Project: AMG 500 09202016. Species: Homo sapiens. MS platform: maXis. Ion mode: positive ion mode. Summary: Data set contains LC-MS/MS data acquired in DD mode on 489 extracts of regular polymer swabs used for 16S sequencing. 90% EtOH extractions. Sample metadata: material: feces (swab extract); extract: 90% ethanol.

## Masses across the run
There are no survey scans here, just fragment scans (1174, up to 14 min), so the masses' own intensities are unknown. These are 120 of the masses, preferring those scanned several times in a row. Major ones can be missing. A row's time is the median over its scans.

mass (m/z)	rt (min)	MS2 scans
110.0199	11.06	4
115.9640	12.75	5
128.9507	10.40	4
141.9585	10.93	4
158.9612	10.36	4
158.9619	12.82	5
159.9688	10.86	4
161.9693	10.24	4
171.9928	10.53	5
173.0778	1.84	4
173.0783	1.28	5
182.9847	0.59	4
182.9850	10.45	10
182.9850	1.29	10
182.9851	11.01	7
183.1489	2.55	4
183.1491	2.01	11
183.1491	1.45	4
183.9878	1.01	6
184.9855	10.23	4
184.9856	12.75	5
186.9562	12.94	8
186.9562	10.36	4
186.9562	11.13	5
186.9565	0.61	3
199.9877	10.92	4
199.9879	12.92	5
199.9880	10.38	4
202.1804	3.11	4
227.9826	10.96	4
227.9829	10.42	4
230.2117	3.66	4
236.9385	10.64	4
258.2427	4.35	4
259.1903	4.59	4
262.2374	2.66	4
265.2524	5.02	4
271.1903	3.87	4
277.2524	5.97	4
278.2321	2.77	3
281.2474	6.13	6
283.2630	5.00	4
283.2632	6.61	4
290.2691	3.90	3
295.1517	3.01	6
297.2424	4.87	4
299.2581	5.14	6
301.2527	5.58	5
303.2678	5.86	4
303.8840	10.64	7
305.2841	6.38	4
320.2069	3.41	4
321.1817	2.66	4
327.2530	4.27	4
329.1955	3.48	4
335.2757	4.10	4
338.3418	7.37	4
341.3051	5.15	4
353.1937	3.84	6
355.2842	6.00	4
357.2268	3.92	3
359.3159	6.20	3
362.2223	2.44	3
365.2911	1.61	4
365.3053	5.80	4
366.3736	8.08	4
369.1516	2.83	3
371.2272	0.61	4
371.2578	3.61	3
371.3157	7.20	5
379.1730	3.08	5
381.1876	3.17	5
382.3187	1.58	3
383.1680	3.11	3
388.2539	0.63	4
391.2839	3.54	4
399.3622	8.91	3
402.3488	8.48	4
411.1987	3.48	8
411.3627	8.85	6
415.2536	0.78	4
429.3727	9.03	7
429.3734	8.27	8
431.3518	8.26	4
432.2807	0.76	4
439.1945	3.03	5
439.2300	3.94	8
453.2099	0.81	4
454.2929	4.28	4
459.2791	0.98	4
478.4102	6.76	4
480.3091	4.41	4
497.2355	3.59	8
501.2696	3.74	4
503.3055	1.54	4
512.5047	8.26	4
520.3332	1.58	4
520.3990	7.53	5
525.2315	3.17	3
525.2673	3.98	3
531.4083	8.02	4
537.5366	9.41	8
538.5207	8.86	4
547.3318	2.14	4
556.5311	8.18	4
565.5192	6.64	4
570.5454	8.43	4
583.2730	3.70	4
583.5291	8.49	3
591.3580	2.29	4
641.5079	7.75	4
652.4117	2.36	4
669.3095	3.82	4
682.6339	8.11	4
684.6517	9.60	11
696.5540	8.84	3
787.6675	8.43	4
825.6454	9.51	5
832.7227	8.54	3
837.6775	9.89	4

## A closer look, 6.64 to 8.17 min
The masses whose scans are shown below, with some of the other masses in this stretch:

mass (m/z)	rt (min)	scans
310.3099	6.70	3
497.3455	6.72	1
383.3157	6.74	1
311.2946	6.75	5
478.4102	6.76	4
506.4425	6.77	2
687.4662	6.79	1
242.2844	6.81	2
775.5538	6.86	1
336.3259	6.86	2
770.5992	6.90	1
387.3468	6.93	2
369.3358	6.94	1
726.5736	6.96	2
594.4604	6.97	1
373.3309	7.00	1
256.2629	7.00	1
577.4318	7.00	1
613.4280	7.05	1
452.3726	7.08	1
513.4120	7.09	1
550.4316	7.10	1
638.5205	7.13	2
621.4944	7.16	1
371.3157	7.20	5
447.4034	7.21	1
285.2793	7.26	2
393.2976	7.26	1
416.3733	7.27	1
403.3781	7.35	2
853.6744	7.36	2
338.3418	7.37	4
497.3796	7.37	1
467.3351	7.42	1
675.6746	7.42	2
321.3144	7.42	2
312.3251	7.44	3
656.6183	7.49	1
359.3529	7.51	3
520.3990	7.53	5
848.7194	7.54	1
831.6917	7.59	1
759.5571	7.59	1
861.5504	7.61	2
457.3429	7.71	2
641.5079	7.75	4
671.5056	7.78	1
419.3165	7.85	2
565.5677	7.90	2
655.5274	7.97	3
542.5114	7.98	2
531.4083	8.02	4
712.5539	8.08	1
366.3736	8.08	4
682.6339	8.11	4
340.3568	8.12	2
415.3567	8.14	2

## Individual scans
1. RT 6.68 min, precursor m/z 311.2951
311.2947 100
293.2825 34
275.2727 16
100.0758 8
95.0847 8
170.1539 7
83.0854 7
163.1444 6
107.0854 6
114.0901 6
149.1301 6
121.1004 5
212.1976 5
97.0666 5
Best ion formula, uncertain: C20H39O2+.

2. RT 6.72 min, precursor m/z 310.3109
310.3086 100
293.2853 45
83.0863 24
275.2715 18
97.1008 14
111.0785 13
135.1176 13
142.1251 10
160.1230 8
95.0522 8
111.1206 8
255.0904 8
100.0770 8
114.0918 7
Best ion formula, uncertain: C20H40NO+.

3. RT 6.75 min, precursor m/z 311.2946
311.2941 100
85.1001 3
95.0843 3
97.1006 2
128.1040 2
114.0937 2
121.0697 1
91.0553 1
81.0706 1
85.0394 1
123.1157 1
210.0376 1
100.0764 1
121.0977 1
Likely formula C20H38O2 ([M+H]+, ion C20H39O2+).

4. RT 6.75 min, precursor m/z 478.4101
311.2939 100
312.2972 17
The ion is C26H56NO6+. Much of the strong signal is not assigned to this ion.

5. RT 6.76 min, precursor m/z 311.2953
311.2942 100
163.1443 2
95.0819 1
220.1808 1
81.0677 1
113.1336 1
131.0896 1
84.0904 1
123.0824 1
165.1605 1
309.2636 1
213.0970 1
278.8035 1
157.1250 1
Best ion formula, uncertain: C20H39O2+. A better scan would help confirm this.

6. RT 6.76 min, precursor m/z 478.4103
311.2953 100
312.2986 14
The ion is C26H56NO6+. Much of the strong signal is not assigned to this ion.

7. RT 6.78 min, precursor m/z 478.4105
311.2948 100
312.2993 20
The ion is C26H56NO6+. Much of the strong signal is not assigned to this ion.

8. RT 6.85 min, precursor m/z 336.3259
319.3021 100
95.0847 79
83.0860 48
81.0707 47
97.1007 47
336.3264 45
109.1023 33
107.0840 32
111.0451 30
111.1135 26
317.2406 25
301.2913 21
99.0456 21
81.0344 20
The ion is C22H42NO+.

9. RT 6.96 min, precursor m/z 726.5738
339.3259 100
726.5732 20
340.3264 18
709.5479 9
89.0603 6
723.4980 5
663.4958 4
Likely formula C38H76O11 ([M+NH4]+, ion C38H80NO11+).
Peak assignments:
  726.5732 = C38H80NO11+ (precursor)
  339.3259 = C22H43O2+
Possible structures for C38H76O11 [M+NH4]+ (probability):
  0.23 CCCCCCCCC=CCCCCCCCCOCCOCCOCCOCCOCCOCCOCCOCCOCCOCCO
  0.11 CCCCCCCCCCCCCCCCCCCC(=O)OCCOCCOCCOCCOCCOCCOCCOCCOCCO (in silico)
  0.66 not listed

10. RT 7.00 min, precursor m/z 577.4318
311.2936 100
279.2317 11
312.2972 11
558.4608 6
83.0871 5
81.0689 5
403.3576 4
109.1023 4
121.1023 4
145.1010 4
Likely formula C31H60O9 ([M+H]+, ion C31H61O9+). A better scan would help confirm this.
Peak assignments:
  311.2936 = C20H39O2+
  279.2317 = C18H31O2+
  145.1010 = C11H13+
  81.0689 = C6H9+
Possible structures for C31H60O9 [M+H]+ (probability):
  0.27 CCCCCCCCCCCCCCCCCC(=O)OCCOCCOCCOCCOCCOCCC(=O)O
  0.11 CCCCCCCCCCCCCCCCCC(=O)OCCOCCOCCOCCOCCOCC(=O)OC
  0.62 not listed

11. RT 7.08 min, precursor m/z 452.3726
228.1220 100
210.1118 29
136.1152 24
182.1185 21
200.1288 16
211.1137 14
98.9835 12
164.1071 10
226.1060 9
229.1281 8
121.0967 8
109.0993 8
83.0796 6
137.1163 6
Low-mass fragments fit 164.1071 C10H14NO+, 121.0967 C4H13N2O2+.

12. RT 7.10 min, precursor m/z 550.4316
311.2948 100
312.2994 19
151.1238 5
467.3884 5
Ranked ion formulas (unconfirmed): C29H60NO8+ 0.08.

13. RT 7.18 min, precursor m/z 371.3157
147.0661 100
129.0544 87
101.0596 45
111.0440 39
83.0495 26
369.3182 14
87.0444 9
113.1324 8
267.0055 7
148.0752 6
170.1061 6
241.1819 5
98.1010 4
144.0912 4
The ion is C22H43O4+. A better scan would help confirm this.
Peak assignments:
  129.0544 = C6H9O3+
  113.1324 = C8H17+
  111.0440 = C6H7O2+
  101.0596 = C5H9O2+
  87.0444 = C4H7O2+
  83.0495 = C5H7O+

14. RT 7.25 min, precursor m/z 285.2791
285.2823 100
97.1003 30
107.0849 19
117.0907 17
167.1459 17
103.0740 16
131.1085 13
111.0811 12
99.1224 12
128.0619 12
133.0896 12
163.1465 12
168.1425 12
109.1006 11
Low-mass fragments fit 117.0907 C6H13O2+.

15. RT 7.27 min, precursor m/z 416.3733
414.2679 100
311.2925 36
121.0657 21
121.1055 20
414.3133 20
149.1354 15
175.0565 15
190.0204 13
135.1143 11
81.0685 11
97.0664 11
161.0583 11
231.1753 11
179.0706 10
Best ion formula, uncertain: C24H50NO4+. Much of the strong signal is not assigned to this ion.

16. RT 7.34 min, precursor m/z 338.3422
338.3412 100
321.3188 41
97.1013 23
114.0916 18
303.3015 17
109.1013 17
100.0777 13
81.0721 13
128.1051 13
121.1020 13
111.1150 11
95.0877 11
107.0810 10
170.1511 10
Best ion formula, uncertain: C22H44NO+.

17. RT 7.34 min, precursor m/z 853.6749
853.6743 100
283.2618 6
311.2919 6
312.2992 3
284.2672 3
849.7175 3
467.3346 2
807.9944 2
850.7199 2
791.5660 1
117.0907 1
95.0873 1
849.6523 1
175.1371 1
Best ion formula, uncertain: C48H94NaO10+. This ion alone may not settle the call.

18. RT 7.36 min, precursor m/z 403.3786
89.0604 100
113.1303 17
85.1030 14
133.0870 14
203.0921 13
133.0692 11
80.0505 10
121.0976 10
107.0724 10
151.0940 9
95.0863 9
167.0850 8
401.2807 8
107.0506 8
Likely formula C24H50O4 ([M+H]+, ion C24H51O4+). A better scan would help confirm this.
Peak assignments:
  95.0863 = C7H11+
Possible structures for C24H50O4 [M+H]+ (probability):
  0.31 2-[2-(2-octadecoxyethoxy)ethoxy]ethanol, CCCCCCCCCCCCCCCCCCOCCOCCOCCO
  0.69 not listed

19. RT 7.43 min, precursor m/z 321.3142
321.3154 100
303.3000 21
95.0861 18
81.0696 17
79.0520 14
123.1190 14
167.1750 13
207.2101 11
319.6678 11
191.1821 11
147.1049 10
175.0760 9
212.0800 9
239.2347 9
The ion is C22H41O+. A better scan would help confirm this.

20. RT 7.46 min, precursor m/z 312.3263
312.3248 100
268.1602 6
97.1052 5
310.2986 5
Best ion formula, uncertain: C20H42NO+. A better scan would help confirm this.

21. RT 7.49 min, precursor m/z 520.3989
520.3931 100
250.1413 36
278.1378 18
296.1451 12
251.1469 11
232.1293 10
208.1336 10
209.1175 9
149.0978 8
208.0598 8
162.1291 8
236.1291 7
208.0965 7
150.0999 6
Not annotated.

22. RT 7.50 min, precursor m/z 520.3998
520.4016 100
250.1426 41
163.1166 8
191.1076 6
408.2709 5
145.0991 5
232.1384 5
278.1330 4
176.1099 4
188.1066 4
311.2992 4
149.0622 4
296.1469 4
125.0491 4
Best ion formula, uncertain: C31H54NO5+.
Peak assignments:
  520.4016 = C31H54NO5+ (precursor)
  250.1426 = C14H20NO3+
  188.1066 = C12H14NO+

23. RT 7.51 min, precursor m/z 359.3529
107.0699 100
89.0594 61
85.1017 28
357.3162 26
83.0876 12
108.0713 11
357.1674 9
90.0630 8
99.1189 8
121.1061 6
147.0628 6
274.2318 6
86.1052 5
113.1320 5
Best ion formula, uncertain: C22H47O3+. A better scan would help confirm this.
Peak assignments:
  113.1320 = C8H17+
  107.0699 = C4H11O3+
  85.1017 = C6H13+
Possible structures for C22H46O3 [M+H]+ (probability):
  0.11 2-(2-octadecoxyethoxy)ethanol, CCCCCCCCCCCCCCCCCCOCCOCCO
  0.10 2-methoxy-3-octadecoxypropan-1-ol, CCCCCCCCCCCCCCCCCCOCC(CO)OC
  0.06 2-[2-(16-methylheptadecoxy)ethoxy]ethanol, CC(C)CCCCCCCCCCCCCCCOCCOCCO
  0.06 1-methoxy-3-octadecoxypropan-2-ol, CCCCCCCCCCCCCCCCCCOCC(O)COC
  0.67 not listed

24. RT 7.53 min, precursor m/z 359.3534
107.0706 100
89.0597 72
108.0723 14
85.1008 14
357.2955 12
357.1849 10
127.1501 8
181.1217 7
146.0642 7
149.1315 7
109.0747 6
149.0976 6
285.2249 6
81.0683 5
Best ion formula, uncertain: C22H47O3+. A better scan would help confirm this.
Peak assignments:
  149.1315 = C11H17+
  107.0706 = C4H11O3+
  85.1008 = C6H13+
Possible structures for C22H46O3 [M+H]+ (probability):
  0.09 2-(2-octadecoxyethoxy)ethanol, CCCCCCCCCCCCCCCCCCOCCOCCO
  0.08 2-methoxy-3-octadecoxypropan-1-ol, CCCCCCCCCCCCCCCCCCOCC(CO)OC
  0.05 2-[2-(16-methylheptadecoxy)ethoxy]ethanol, CC(C)CCCCCCCCCCCCCCCOCCOCCO
  0.05 1-methoxy-3-octadecoxypropan-2-ol, CCCCCCCCCCCCCCCCCCOCC(O)COC
  0.73 not listed

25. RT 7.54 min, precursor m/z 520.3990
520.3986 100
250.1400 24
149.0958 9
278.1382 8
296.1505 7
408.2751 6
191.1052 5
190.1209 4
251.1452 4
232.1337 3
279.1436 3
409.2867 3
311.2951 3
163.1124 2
Low-mass fragments fit 149.0958 C10H13O+.

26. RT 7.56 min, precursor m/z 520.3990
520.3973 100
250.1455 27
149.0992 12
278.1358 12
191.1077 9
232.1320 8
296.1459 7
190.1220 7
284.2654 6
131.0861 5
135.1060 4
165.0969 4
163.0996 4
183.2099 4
No confident match or formula.

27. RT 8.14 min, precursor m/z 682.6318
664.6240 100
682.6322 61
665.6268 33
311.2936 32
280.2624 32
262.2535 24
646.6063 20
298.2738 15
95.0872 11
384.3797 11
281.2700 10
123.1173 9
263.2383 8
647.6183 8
Likely formula C42H83NO5 ([M+H]+, ion C42H84NO5+). A better scan would help confirm this.
Peak assignments:
  682.6322 = C42H84NO5+ (precursor)
  664.6240 = C42H82NO4+ loss of H2O
  311.2936 = C20H39O2+
  298.2738 = C18H36NO2+
  280.2624 = C18H34NO+
  262.2535 = C18H32N+
  123.1173 = C9H15+

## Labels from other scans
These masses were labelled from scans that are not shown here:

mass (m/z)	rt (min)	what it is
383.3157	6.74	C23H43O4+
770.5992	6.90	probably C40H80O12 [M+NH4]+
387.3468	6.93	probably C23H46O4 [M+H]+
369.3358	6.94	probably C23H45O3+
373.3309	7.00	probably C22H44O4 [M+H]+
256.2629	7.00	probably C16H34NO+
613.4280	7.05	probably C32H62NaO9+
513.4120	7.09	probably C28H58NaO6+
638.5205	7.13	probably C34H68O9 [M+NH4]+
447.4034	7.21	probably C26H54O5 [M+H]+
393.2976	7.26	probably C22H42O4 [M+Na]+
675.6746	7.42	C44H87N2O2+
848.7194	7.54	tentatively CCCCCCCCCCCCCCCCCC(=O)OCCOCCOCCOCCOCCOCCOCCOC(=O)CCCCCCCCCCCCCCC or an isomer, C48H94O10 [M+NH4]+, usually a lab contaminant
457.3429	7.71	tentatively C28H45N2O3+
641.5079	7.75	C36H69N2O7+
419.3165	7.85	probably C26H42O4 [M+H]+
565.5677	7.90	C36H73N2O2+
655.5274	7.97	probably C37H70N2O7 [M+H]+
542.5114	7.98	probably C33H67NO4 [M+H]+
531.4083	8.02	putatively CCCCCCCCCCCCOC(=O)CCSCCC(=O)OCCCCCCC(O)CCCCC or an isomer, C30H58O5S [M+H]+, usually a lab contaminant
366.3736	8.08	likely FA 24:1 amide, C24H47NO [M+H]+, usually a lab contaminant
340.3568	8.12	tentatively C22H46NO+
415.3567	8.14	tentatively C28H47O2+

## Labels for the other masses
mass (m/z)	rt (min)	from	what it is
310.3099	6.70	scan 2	tentatively C20H40NO+
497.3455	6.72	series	likely a PEG-type polymer or detergent, one of a series with steps of C2H4O
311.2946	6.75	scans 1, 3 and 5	probably C20H38O2 [M+H]+
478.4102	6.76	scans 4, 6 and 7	probably C26H56NO6+ (the spectrum may be mixed), in a PEG-type series, so probably a contaminant
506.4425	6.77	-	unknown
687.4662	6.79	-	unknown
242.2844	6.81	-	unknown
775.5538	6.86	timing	probably [M+Na]+ of the molecule that gives 770.5992 (C40H80O12)
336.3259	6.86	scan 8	probably C22H42NO+
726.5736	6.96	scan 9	probably C38H76O11 [M+NH4]+
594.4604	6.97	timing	probably [M+NH4]+ of the molecule that gives 577.4318 (C31H60O9)
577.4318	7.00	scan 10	probably C31H60O9 [M+H]+
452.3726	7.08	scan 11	unknown
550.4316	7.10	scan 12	unknown
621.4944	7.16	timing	probably [M+H]+ of the molecule that gives 638.5205 (C34H68O9)
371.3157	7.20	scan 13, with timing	probably [M+H]+ of the molecule that gives 393.2976 (C22H42O4)
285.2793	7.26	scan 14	unknown
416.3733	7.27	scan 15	tentatively C24H50NO4+ (the spectrum may be mixed)
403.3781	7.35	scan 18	probably C24H50O4 [M+H]+
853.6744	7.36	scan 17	tentatively C48H94NaO10+
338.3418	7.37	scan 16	tentatively C22H44NO+
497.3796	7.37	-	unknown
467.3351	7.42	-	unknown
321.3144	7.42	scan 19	probably C22H41O+
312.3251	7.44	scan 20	tentatively C20H42NO+
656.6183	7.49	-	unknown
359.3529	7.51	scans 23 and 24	tentatively C22H47O3+
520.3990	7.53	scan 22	tentatively C31H54NO5+
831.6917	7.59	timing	probably [M+H]+ of the molecule that gives 848.7194 (C48H94O10), usually a lab contaminant
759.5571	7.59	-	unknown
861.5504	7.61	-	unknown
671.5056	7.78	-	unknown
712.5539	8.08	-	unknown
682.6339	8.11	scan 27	probably C42H83NO5 [M+H]+

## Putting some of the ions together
- At 6.90 min, 2 masses probably come from one molecule, C40H80O12: 770.5992 [M+NH4]+ and 775.5538 [M+Na]+.
- At 7.00 min, 2 masses probably come from one molecule, C31H60O9: 577.4318 [M+H]+ and 594.4604 [M+NH4]+.
- At 7.13 min, 2 masses probably come from one molecule, C34H68O9: 638.5205 [M+NH4]+ and 621.4944 [M+H]+.
- At 7.26 min, 2 masses probably come from one molecule, C22H42O4: 393.2976 [M+Na]+ and 371.3157 [M+H]+.
- At 7.54 min, 2 masses probably come from one molecule, tentatively CCCCCCCCCCCCCCCCCC(=O)OCCOCCOCCOCCOCCOCCOCCOC(=O)CCCCCCCCCCCCCCC or an isomer (C48H94O10), usually a lab contaminant: 848.7194 [M+NH4]+ and 831.6917 [M+H]+.